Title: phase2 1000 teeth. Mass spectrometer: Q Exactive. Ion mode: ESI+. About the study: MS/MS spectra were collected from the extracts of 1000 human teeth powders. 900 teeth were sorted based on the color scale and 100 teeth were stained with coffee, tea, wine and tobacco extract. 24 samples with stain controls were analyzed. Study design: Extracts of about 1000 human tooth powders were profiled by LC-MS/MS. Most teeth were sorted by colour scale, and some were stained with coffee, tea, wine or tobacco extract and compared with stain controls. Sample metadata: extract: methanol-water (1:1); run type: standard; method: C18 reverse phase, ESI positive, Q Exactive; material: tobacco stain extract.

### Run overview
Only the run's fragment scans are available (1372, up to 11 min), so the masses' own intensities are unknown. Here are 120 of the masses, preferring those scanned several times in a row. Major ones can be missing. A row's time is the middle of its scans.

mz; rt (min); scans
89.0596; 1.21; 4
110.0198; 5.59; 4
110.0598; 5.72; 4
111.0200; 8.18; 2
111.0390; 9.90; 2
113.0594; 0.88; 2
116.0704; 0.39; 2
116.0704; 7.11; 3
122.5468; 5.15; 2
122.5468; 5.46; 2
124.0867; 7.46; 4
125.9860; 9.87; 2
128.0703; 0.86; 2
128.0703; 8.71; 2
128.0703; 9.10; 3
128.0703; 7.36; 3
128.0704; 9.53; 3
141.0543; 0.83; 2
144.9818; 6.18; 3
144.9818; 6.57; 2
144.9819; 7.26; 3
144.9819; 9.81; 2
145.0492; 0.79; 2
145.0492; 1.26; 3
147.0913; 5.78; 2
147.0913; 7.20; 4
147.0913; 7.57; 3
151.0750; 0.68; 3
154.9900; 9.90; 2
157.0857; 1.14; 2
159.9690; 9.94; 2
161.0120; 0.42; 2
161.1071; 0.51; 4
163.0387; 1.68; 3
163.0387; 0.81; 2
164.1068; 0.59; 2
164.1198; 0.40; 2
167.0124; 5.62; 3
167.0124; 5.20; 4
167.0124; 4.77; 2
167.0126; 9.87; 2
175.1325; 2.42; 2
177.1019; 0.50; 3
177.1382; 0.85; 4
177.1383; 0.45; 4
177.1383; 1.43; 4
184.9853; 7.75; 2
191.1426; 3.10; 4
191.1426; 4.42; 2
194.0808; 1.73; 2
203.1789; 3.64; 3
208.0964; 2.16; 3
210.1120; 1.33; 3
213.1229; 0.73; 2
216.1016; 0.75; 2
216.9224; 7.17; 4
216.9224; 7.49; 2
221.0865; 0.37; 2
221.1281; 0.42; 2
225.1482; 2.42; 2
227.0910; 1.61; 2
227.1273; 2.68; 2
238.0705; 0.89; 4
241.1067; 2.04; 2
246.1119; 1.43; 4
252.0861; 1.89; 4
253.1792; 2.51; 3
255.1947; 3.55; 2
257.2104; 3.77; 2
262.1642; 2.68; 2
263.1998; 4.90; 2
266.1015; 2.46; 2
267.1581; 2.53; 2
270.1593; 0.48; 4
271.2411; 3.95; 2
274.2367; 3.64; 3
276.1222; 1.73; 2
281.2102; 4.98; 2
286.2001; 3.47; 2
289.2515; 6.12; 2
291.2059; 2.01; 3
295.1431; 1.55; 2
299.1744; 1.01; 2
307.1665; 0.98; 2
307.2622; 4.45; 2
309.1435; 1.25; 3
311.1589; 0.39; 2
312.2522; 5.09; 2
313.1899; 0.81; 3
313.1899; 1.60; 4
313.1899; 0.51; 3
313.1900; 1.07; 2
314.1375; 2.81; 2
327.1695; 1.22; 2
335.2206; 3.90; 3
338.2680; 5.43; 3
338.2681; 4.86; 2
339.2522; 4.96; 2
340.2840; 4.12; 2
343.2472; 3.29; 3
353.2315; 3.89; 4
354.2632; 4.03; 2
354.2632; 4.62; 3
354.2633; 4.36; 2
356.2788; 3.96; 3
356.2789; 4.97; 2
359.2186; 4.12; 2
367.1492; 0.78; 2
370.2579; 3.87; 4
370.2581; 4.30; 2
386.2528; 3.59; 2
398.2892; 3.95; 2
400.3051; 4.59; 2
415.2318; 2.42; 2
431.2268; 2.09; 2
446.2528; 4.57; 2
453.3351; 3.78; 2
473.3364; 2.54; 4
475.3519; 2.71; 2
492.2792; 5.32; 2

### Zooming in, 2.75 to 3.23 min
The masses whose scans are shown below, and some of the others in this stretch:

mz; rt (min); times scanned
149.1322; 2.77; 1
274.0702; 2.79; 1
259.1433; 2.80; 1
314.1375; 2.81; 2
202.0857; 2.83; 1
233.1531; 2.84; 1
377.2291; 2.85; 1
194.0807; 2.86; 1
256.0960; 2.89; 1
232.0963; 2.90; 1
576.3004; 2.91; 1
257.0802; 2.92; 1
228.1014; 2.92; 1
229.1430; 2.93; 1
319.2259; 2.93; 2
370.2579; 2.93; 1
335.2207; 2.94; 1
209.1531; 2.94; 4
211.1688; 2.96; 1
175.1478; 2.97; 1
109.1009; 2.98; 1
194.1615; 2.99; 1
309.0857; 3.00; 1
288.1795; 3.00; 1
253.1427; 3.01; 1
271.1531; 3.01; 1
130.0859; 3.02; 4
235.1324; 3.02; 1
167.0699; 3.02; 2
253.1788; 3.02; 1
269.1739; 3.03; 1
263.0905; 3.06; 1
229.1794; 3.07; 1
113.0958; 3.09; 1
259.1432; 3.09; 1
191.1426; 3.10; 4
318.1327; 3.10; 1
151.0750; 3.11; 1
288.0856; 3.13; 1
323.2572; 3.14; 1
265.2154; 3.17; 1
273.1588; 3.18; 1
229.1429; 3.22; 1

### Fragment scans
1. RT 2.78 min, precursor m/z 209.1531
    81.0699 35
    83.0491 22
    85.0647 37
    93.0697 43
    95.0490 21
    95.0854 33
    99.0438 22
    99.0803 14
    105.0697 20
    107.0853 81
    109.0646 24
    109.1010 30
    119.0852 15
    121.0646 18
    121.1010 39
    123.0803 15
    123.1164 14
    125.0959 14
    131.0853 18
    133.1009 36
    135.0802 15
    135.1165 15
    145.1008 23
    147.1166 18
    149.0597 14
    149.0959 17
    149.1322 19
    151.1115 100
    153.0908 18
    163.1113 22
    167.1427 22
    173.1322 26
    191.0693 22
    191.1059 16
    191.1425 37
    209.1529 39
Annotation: Composition C13H21O2+; not identified further.
Fragment ions:
  81.0699 C6H9+
  83.0491 C5H7O+
  85.0647 C5H9O+
  93.0697 C7H9+
  95.0490 C6H7O+
  95.0854 C7H11+
  99.0438 C5H7O2+
  99.0803 C6H11O+
  105.0697 C8H9+
  107.0853 C8H11+
  109.0646 C7H9O+
  109.1010 C8H13+
  119.0852 C9H11+ loss of C4H10O2
  121.0646 C8H9O+ loss of C5H12O
  121.1010 C9H13+ loss of C4H8O2
  123.0803 C8H11O+ loss of C5H10O
  123.1164 C9H15+ loss of C4H6O2
  125.0959 C8H13O+ loss of C5H8O
  131.0853 C10H11+
  133.1009 C10H13+ loss of C3H8O2
  135.0802 C9H11O+ loss of C4H10O
  135.1165 C10H15+ loss of C3H6O2
  145.1008 C11H13+
  147.1166 C11H15+ loss of C2H6O2
  149.0959 C10H13O+ loss of C3H8O
  149.1322 C11H17+ loss of C2H4O2
  151.1115 C10H15O+ loss of C3H6O
  153.0908 C9H13O2+ loss of C4H8
  163.1113 C11H15O+ loss of C2H6O
  167.1427 C11H19O+ loss of C2H2O
  173.1322 C13H17+ loss of 2 H2O
  191.1425 C13H19O+ loss of H2O
  209.1529 C13H21O2+ (precursor)

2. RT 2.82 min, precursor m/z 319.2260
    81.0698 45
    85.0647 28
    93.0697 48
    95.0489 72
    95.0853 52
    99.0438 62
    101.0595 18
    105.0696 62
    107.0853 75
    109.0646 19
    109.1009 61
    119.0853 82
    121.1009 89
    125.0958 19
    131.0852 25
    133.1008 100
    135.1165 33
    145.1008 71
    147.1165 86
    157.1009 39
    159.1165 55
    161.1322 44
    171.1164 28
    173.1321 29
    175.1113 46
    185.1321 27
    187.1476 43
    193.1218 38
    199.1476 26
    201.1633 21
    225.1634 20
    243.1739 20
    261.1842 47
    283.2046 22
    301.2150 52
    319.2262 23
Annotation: Composition C20H31O3+; not identified further.
Fragment ions:
  81.0698 C6H9+
  85.0647 C5H9O+
  93.0697 C7H9+
  95.0489 C6H7O+
  95.0853 C7H11+
  99.0438 C5H7O2+
  101.0595 C5H9O2+
  105.0696 C8H9+
  107.0853 C8H11+
  109.0646 C7H9O+
  109.1009 C8H13+
  119.0853 C9H11+
  121.1009 C9H13+
  125.0958 C8H13O+
  131.0852 C10H11+
  133.1008 C10H13+
  135.1165 C10H15+
  145.1008 C11H13+
  147.1165 C11H15+
  157.1009 C12H13+
  159.1165 C12H15+
  161.1322 C12H17+
  171.1164 C13H15+
  173.1321 C13H17+
  175.1113 C12H15O+
  185.1321 C14H17+
  187.1476 C14H19+
  193.1218 C12H17O2+
  199.1476 C15H19+
  201.1633 C15H21+
  225.1634 C17H21+
  243.1739 C17H23O+ loss of C3H8O2
  261.1842 C17H25O2+ loss of C3H6O
  283.2046 C20H27O+ loss of 2 H2O
  301.2150 C20H29O2+ loss of H2O
  319.2262 C20H31O3+ (precursor)

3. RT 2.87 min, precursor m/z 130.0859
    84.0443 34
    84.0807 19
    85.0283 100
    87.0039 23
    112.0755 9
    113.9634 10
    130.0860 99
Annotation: Composition C6H12NO2+; not identified further.
Fragment ions:
  84.0443 C4H6NO+ loss of C2H6O
  84.0807 C5H10N+ loss of CH2O2
  85.0283 C4H5O2+ loss of C2H7N
  112.0755 C6H10NO+ loss of H2O
  130.0860 C6H12NO2+ (precursor)

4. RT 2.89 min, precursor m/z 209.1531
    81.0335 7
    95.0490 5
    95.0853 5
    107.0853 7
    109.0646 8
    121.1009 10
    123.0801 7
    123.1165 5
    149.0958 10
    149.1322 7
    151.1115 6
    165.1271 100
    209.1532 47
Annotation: Composition C13H21O2+; not identified further.
Fragment ions:
  81.0335 C5H5O+
  95.0490 C6H7O+
  95.0853 C7H11+
  107.0853 C8H11+
  109.0646 C7H9O+
  121.1009 C9H13+ loss of C4H8O2
  123.0801 C8H11O+ loss of C5H10O
  123.1165 C9H15+ loss of C4H6O2
  149.0958 C10H13O+ loss of C3H8O
  149.1322 C11H17+ loss of C2H4O2
  151.1115 C10H15O+ loss of C3H6O
  165.1271 C11H17O+ loss of C2H4O
  209.1532 C13H21O2+ (precursor)

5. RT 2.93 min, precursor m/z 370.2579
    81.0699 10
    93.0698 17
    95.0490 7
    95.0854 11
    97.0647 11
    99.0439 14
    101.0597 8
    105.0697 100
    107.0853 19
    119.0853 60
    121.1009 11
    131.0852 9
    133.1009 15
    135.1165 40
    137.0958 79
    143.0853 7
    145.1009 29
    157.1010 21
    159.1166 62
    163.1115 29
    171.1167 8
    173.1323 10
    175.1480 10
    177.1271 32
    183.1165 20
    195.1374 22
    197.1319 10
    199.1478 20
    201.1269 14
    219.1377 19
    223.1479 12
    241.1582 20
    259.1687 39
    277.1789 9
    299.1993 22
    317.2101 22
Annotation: Ion formula probably C20H36NO5+.
Fragment ions:
  81.0699 C6H9+
  93.0698 C7H9+
  95.0490 C6H7O+
  95.0854 C7H11+
  97.0647 C6H9O+
  99.0439 C5H7O2+
  101.0597 C5H9O2+
  105.0697 C8H9+
  107.0853 C8H11+
  119.0853 C9H11+
  121.1009 C9H13+
  131.0852 C10H11+
  133.1009 C10H13+
  135.1165 C10H15+
  137.0958 C9H13O+
  143.0853 C11H11+
  145.1009 C11H13+
  157.1010 C12H13+
  159.1166 C12H15+
  163.1115 C11H15O+
  171.1167 C13H15+
  173.1323 C13H17+
  175.1480 C13H19+
  177.1271 C12H17O+
  183.1165 C14H15+
  195.1374 C12H19O2+
  197.1319 C15H17+
  199.1478 C15H19+
  201.1269 C14H17O+
  223.1479 C17H19+
  241.1582 C17H21O+
  259.1687 C17H23O2+
  277.1789 C17H25O3+
  299.1993 C20H27O2+
  317.2101 C20H29O3+ loss of 2 H2O + NH3

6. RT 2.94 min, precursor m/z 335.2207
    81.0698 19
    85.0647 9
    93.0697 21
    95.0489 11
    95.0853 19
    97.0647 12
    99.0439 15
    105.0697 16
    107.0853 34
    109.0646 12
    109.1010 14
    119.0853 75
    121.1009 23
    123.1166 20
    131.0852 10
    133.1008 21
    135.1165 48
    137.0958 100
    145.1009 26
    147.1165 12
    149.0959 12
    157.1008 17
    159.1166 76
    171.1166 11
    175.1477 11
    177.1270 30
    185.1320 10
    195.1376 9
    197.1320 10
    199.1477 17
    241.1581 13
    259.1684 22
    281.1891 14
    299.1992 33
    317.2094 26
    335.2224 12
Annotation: Composition C20H31O4+; not identified further.
Fragment ions:
  81.0698 C6H9+
  85.0647 C5H9O+
  93.0697 C7H9+
  95.0489 C6H7O+
  95.0853 C7H11+
  97.0647 C6H9O+
  99.0439 C5H7O2+
  105.0697 C8H9+
  107.0853 C8H11+
  109.0646 C7H9O+
  109.1010 C8H13+
  119.0853 C9H11+
  121.1009 C9H13+
  123.1166 C9H15+
  131.0852 C10H11+
  133.1008 C10H13+
  135.1165 C10H15+
  137.0958 C9H13O+
  145.1009 C11H13+
  147.1165 C11H15+
  149.0959 C10H13O+
  157.1008 C12H13+
  159.1166 C12H15+
  171.1166 C13H15+
  175.1477 C13H19+
  177.1270 C12H17O+
  185.1320 C14H17+
  195.1376 C12H19O2+
  199.1477 C15H19+
  241.1581 C17H21O+
  259.1684 C17H23O2+ loss of C3H8O2
  281.1891 C20H25O+ loss of 3 H2O
  299.1992 C20H27O2+ loss of 2 H2O
  317.2094 C20H29O3+ loss of H2O
  335.2224 C20H31O4+ (precursor)

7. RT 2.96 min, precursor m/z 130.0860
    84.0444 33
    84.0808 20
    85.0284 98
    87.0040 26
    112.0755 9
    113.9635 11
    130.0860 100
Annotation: Composition C6H12NO2+; not identified further.
Fragment ions:
  84.0444 C4H6NO+ loss of C2H6O
  84.0808 C5H10N+ loss of CH2O2
  85.0284 C4H5O2+ loss of C2H7N
  112.0755 C6H10NO+ loss of H2O
  130.0860 C6H12NO2+ (precursor)

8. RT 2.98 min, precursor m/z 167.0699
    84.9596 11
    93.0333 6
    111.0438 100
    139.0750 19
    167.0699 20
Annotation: [M+H]+ of C9H10O3, probably 3-Ethoxy-4-hydroxybenzaldehyde, CCOc1cc(C=O)ccc1O. Class: Organooxygen compounds.
Chance of each structure for C9H10O3 [M+H]+:
  3-Ethoxy-4-hydroxybenzaldehyde, CCOc1cc(C=O)ccc1O 0.76
  something else 0.24
Fragment ions:
  93.0333 C6H5O+ loss of C3H6O2
  111.0438 C6H7O2+ loss of C3H4O
  139.0750 C8H11O2+ loss of CO
  167.0699 C9H11O3+ (precursor)

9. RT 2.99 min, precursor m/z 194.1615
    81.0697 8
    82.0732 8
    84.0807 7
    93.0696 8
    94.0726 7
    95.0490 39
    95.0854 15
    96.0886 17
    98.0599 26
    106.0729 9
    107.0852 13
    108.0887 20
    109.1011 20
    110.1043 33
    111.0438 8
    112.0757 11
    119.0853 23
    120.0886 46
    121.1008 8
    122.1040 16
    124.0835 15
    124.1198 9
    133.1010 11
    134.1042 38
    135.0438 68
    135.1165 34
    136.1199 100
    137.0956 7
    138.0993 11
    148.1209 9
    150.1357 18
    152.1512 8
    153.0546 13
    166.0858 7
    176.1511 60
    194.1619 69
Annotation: Composition C13H21O+; not identified further. What was isolated is the M+1 isotope of that ion.

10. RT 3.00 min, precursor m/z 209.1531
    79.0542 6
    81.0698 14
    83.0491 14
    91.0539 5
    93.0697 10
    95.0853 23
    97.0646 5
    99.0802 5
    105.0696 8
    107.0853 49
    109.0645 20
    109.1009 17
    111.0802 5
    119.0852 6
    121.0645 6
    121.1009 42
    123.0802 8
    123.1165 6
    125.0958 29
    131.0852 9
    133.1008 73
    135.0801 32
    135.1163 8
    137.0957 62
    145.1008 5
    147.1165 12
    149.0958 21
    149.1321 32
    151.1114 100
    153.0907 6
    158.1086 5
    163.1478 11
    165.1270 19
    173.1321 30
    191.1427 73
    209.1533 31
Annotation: Composition C13H21O2+; not identified further.
Fragment ions:
  79.0542 C6H7+
  81.0698 C6H9+
  83.0491 C5H7O+
  91.0539 C7H7+
  93.0697 C7H9+
  95.0853 C7H11+
  97.0646 C6H9O+
  99.0802 C6H11O+
  105.0696 C8H9+
  107.0853 C8H11+
  109.0645 C7H9O+
  109.1009 C8H13+
  111.0802 C7H11O+ loss of C6H10O
  119.0852 C9H11+ loss of C4H10O2
  121.0645 C8H9O+ loss of C5H12O
  121.1009 C9H13+ loss of C4H8O2
  123.0802 C8H11O+ loss of C5H10O
  123.1165 C9H15+ loss of C4H6O2
  125.0958 C8H13O+ loss of C5H8O
  131.0852 C10H11+
  133.1008 C10H13+ loss of C3H8O2
  135.0801 C9H11O+ loss of C4H10O
  135.1163 C10H15+ loss of C3H6O2
  137.0957 C9H13O+ loss of C4H8O
  145.1008 C11H13+
  147.1165 C11H15+ loss of C2H6O2
  149.0958 C10H13O+ loss of C3H8O
  149.1321 C11H17+ loss of C2H4O2
  151.1114 C10H15O+ loss of C3H6O
  153.0907 C9H13O2+ loss of C4H8
  163.1478 C12H19+ loss of CH2O2
  165.1270 C11H17O+ loss of C2H4O
  173.1321 C13H17+ loss of 2 H2O
  191.1427 C13H19O+ loss of H2O
  209.1533 C13H21O2+ (precursor)

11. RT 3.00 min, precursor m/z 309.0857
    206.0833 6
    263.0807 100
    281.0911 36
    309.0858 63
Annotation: [M+H]+ of C17H12N2O4, probably Flazin, O=C(O)c1cc2c([nH]c3ccccc32)c(-c2ccc(CO)o2)n1.
Chance of each structure for C17H12N2O4 [M+H]+:
  Flazin, O=C(O)c1cc2c([nH]c3ccccc32)c(-c2ccc(CO)o2)n1 0.76
  something else 0.24
Fragment ions:
  263.0807 C16H11N2O2+ loss of CH2O2
  281.0911 C16H13N2O3+ loss of CO
  309.0858 C17H13N2O4+ (precursor)

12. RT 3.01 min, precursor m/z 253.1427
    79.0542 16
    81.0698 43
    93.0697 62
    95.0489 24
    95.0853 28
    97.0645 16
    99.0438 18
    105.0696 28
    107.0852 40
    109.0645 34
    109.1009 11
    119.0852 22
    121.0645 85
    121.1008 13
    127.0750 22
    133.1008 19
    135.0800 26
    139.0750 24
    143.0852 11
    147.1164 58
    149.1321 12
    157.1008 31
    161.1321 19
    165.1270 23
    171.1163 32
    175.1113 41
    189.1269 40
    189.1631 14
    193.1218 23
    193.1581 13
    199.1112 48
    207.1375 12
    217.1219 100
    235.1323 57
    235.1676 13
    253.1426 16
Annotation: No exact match. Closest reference: Burrodin, C=C1C(=O)OC2CC(C)C3C(O)CC(=O)C3(C)CC12 ([M+H]+ 265.1434), shifted by -12.0000 (-C). Ion C14H21O4+, neutral C14H20O4. The scaffold is a hypothesis.
Fragment ions:
  81.0698 C6H9+
  93.0697 C7H9+
  95.0489 C6H7O+
  95.0853 C7H11+
  97.0645 C6H9O+
  99.0438 C5H7O2+
  105.0696 C8H9+
  107.0852 C8H11+
  109.0645 C7H9O+
  109.1009 C8H13+
  119.0852 C9H11+
  121.0645 C8H9O+
  121.1008 C9H13+
  133.1008 C10H13+
  135.0800 C9H11O+
  143.0852 C11H11+
  147.1164 C11H15+
  149.1321 C11H17+
  157.1008 C12H13+
  161.1321 C12H17+ loss of C2H4O4
  165.1270 C11H17O+ loss of C3H4O3
  171.1163 C13H15+
  175.1113 C12H15O+ loss of C2H6O3
  189.1269 C13H17O+ loss of CH2O2 + H2O
  193.1218 C12H17O2+ loss of C2H4O2
  199.1112 C14H15O+ loss of 3 H2O
  207.1375 C13H19O2+ loss of CH2O2
  217.1219 C14H17O2+ loss of 2 H2O
  235.1323 C14H19O3+ loss of H2O
  253.1426 C14H21O4+ (precursor)

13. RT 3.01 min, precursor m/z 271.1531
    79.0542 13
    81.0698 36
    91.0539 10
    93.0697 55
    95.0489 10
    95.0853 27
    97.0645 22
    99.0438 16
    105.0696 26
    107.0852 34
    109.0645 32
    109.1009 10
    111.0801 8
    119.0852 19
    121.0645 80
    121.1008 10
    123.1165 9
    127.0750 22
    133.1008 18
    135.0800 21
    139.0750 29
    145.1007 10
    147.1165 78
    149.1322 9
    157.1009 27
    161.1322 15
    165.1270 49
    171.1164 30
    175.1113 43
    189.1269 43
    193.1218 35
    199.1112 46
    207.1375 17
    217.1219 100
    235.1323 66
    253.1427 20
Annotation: Composition C14H23O5+; not identified further.
Fragment ions:
  79.0542 C6H7+
  81.0698 C6H9+
  91.0539 C7H7+
  93.0697 C7H9+
  95.0489 C6H7O+
  95.0853 C7H11+
  97.0645 C6H9O+
  99.0438 C5H7O2+
  105.0696 C8H9+
  107.0852 C8H11+
  109.0645 C7H9O+
  109.1009 C8H13+
  111.0801 C7H11O+
  119.0852 C9H11+
  121.0645 C8H9O+
  121.1008 C9H13+
  123.1165 C9H15+
  127.0750 C7H11O2+
  133.1008 C10H13+
  135.0800 C9H11O+
  139.0750 C8H11O2+
  145.1007 C11H13+
  147.1165 C11H15+
  149.1322 C11H17+
  157.1009 C12H13+
  161.1322 C12H17+
  165.1270 C11H17O+
  171.1164 C13H15+
  175.1113 C12H15O+
  189.1269 C13H17O+
  193.1218 C12H17O2+ loss of C2H6O3
  199.1112 C14H15O+
  207.1375 C13H19O2+ loss of CH2O2 + H2O
  217.1219 C14H17O2+ loss of 3 H2O
  235.1323 C14H19O3+ loss of 2 H2O
  253.1427 C14H21O4+ loss of H2O

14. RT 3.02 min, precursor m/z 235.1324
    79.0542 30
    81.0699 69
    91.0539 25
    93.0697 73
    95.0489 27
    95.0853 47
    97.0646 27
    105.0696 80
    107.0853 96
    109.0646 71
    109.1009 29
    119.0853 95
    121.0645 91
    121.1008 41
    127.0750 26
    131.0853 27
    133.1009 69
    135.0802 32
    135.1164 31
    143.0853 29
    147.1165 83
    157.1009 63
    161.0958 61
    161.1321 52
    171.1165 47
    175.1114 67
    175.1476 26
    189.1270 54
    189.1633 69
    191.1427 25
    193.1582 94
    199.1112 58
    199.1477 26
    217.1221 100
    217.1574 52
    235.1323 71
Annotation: Appears at about the same time as scan 12, and the two masses fit one molecule, C14H20O4, as [M+H]+ there and [M+H-H2O]+ here. The ion is then C14H19O3+.
Fragment ions:
  79.0542 C6H7+
  81.0699 C6H9+
  91.0539 C7H7+
  93.0697 C7H9+
  95.0489 C6H7O+
  95.0853 C7H11+
  97.0646 C6H9O+
  105.0696 C8H9+
  107.0853 C8H11+
  109.0646 C7H9O+
  109.1009 C8H13+
  119.0853 C9H11+
  121.0645 C8H9O+
  121.1008 C9H13+
  127.0750 C7H11O2+
  131.0853 C10H11+
  133.1009 C10H13+
  135.0802 C9H11O+
  135.1164 C10H15+
  143.0853 C11H11+ loss of C3H8O3
  147.1165 C11H15+ loss of C3H4O3
  157.1009 C12H13+ loss of C2H6O3
  161.0958 C11H13O+ loss of C3H6O2
  161.1321 C12H17+ loss of C2H2O3
  171.1165 C13H15+ loss of CH2O2 + H2O
  175.1114 C12H15O+ loss of C2H4O2
  189.1270 C13H17O+ loss of CH2O2
  191.1427 C13H19O+ loss of CO2
  199.1112 C14H15O+ loss of 2 H2O
  217.1221 C14H17O2+ loss of H2O
  235.1323 C14H19O3+ (precursor)

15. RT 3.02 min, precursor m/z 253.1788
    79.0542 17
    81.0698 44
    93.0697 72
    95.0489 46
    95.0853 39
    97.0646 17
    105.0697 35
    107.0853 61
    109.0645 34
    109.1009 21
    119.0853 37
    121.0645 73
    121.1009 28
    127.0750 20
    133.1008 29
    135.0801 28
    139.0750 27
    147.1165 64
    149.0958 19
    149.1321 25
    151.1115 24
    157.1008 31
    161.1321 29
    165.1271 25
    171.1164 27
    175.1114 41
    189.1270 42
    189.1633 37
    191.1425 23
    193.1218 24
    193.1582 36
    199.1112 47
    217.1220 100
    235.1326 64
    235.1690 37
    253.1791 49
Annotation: Ion formula probably C15H25O3+.
Fragment ions:
  79.0542 C6H7+
  81.0698 C6H9+
  93.0697 C7H9+
  95.0489 C6H7O+
  95.0853 C7H11+
  97.0646 C6H9O+
  105.0697 C8H9+
  107.0853 C8H11+
  109.0645 C7H9O+
  109.1009 C8H13+
  119.0853 C9H11+
  121.0645 C8H9O+
  121.1009 C9H13+
  127.0750 C7H11O2+
  133.1008 C10H13+
  135.0801 C9H11O+
  139.0750 C8H11O2+
  147.1165 C11H15+
  149.0958 C10H13O+
  149.1321 C11H17+
  151.1115 C10H15O+
  157.1008 C12H13+
  161.1321 C12H17+ loss of C3H8O3
  165.1271 C11H17O+ loss of C4H8O2
  171.1164 C13H15+
  175.1114 C12H15O+
  189.1270 C13H17O+
  189.1633 C14H21+ loss of CH2O2 + H2O
  191.1425 C13H19O+ loss of C2H6O2
  193.1218 C12H17O2+ loss of C3H8O
  193.1582 C13H21O+ loss of C2H4O2
  235.1690 C15H23O2+ loss of H2O
  253.1791 C15H25O3+ (precursor)

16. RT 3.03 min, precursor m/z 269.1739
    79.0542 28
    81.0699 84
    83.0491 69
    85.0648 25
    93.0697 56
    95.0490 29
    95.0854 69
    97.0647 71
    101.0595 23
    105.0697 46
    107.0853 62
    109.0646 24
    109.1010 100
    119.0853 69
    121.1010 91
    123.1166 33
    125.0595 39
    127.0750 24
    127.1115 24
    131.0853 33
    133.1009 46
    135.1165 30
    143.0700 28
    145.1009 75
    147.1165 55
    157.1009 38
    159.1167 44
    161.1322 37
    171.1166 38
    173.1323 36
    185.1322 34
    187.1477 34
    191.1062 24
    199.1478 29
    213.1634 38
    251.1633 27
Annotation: Composition C15H25O4+; not identified further.
Fragment ions:
  79.0542 C6H7+
  81.0699 C6H9+
  83.0491 C5H7O+
  85.0648 C5H9O+
  93.0697 C7H9+
  95.0490 C6H7O+
  95.0854 C7H11+
  97.0647 C6H9O+
  101.0595 C5H9O2+
  105.0697 C8H9+
  107.0853 C8H11+
  109.0646 C7H9O+
  109.1010 C8H13+
  119.0853 C9H11+
  121.1010 C9H13+
  123.1166 C9H15+
  125.0595 C7H9O2+
  127.0750 C7H11O2+
  127.1115 C8H15O+
  131.0853 C10H11+
  133.1009 C10H13+
  135.1165 C10H15+
  143.0700 C7H11O3+
  145.1009 C11H13+
  147.1165 C11H15+
  157.1009 C12H13+
  159.1167 C12H15+
  161.1322 C12H17+
  171.1166 C13H15+
  173.1323 C13H17+
  185.1322 C14H17+
  187.1477 C14H19+
  191.1062 C12H15O2+
  251.1633 C15H23O3+ loss of H2O

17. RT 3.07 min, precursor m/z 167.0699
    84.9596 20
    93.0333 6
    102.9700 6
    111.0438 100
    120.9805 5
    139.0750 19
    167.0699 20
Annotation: Composition C9H11O3+; not identified further. Class: Organooxygen compounds.
Fragment ions:
  93.0333 C6H5O+ loss of C3H6O2
  111.0438 C6H7O2+ loss of C3H4O
  139.0750 C8H11O2+ loss of CO
  167.0699 C9H11O3+ (precursor)

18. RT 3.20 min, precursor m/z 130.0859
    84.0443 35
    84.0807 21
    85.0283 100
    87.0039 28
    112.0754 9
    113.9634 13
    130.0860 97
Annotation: Composition C6H12NO2+; not identified further.
Fragment ions:
  84.0443 C4H6NO+ loss of C2H6O
  84.0807 C5H10N+ loss of CH2O2
  85.0283 C4H5O2+ loss of C2H7N
  112.0754 C6H10NO+ loss of H2O
  130.0860 C6H12NO2+ (precursor)

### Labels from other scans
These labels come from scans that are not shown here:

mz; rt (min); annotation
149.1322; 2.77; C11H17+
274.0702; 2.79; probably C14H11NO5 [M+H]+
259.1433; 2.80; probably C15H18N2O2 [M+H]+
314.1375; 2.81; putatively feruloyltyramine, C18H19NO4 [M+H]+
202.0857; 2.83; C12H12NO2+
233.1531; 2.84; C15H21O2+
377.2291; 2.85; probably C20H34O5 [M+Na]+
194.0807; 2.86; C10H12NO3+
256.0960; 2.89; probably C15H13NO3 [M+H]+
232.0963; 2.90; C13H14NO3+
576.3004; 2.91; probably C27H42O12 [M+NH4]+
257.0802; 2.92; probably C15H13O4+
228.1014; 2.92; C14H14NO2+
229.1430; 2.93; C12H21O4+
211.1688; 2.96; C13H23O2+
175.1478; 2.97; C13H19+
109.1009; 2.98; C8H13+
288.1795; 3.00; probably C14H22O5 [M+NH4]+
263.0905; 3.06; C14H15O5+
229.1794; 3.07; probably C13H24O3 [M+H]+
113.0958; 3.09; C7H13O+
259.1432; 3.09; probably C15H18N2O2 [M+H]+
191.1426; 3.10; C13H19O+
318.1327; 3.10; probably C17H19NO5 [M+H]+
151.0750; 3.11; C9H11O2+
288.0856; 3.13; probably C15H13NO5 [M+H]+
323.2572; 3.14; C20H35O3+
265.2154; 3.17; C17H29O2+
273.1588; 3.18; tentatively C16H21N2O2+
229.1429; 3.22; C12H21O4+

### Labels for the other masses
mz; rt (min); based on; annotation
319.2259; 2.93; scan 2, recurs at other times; C20H31O3+ (perhaps background, or a peak's tail)
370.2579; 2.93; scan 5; tentatively C20H36NO5+
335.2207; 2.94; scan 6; C20H31O4+
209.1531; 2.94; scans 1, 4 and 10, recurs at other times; C13H21O2+ (perhaps background, or a peak's tail)
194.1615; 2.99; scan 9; perhaps an isotope peak of C13H21O+
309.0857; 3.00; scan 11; likely Flazin, C17H12N2O4 [M+H]+
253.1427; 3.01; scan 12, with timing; probably [M+H-H2O]+ of the molecule that gives 288.1795 (C14H22O5)
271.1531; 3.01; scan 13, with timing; probably [M+H]+ of the molecule that gives 288.1795 (C14H22O5)
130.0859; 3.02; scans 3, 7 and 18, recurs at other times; C6H12NO2+ (perhaps background, or a peak's tail)
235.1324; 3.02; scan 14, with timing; probably [M+H-2H2O]+ of the molecule that gives 288.1795 (C14H22O5)
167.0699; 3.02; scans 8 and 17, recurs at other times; likely 3-Ethoxy-4-hydroxybenzaldehyde, C9H10O3 [M+H]+ (perhaps background, or a peak's tail)
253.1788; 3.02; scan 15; tentatively C15H25O3+
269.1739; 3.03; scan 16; C15H25O4+

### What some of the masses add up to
- At 3.00 min, 4 masses probably come from one molecule, C14H22O5: 288.1795 [M+NH4]+, 271.1531 [M+H]+, 253.1427 [M+H-H2O]+ and 235.1324 [M+H-2H2O]+.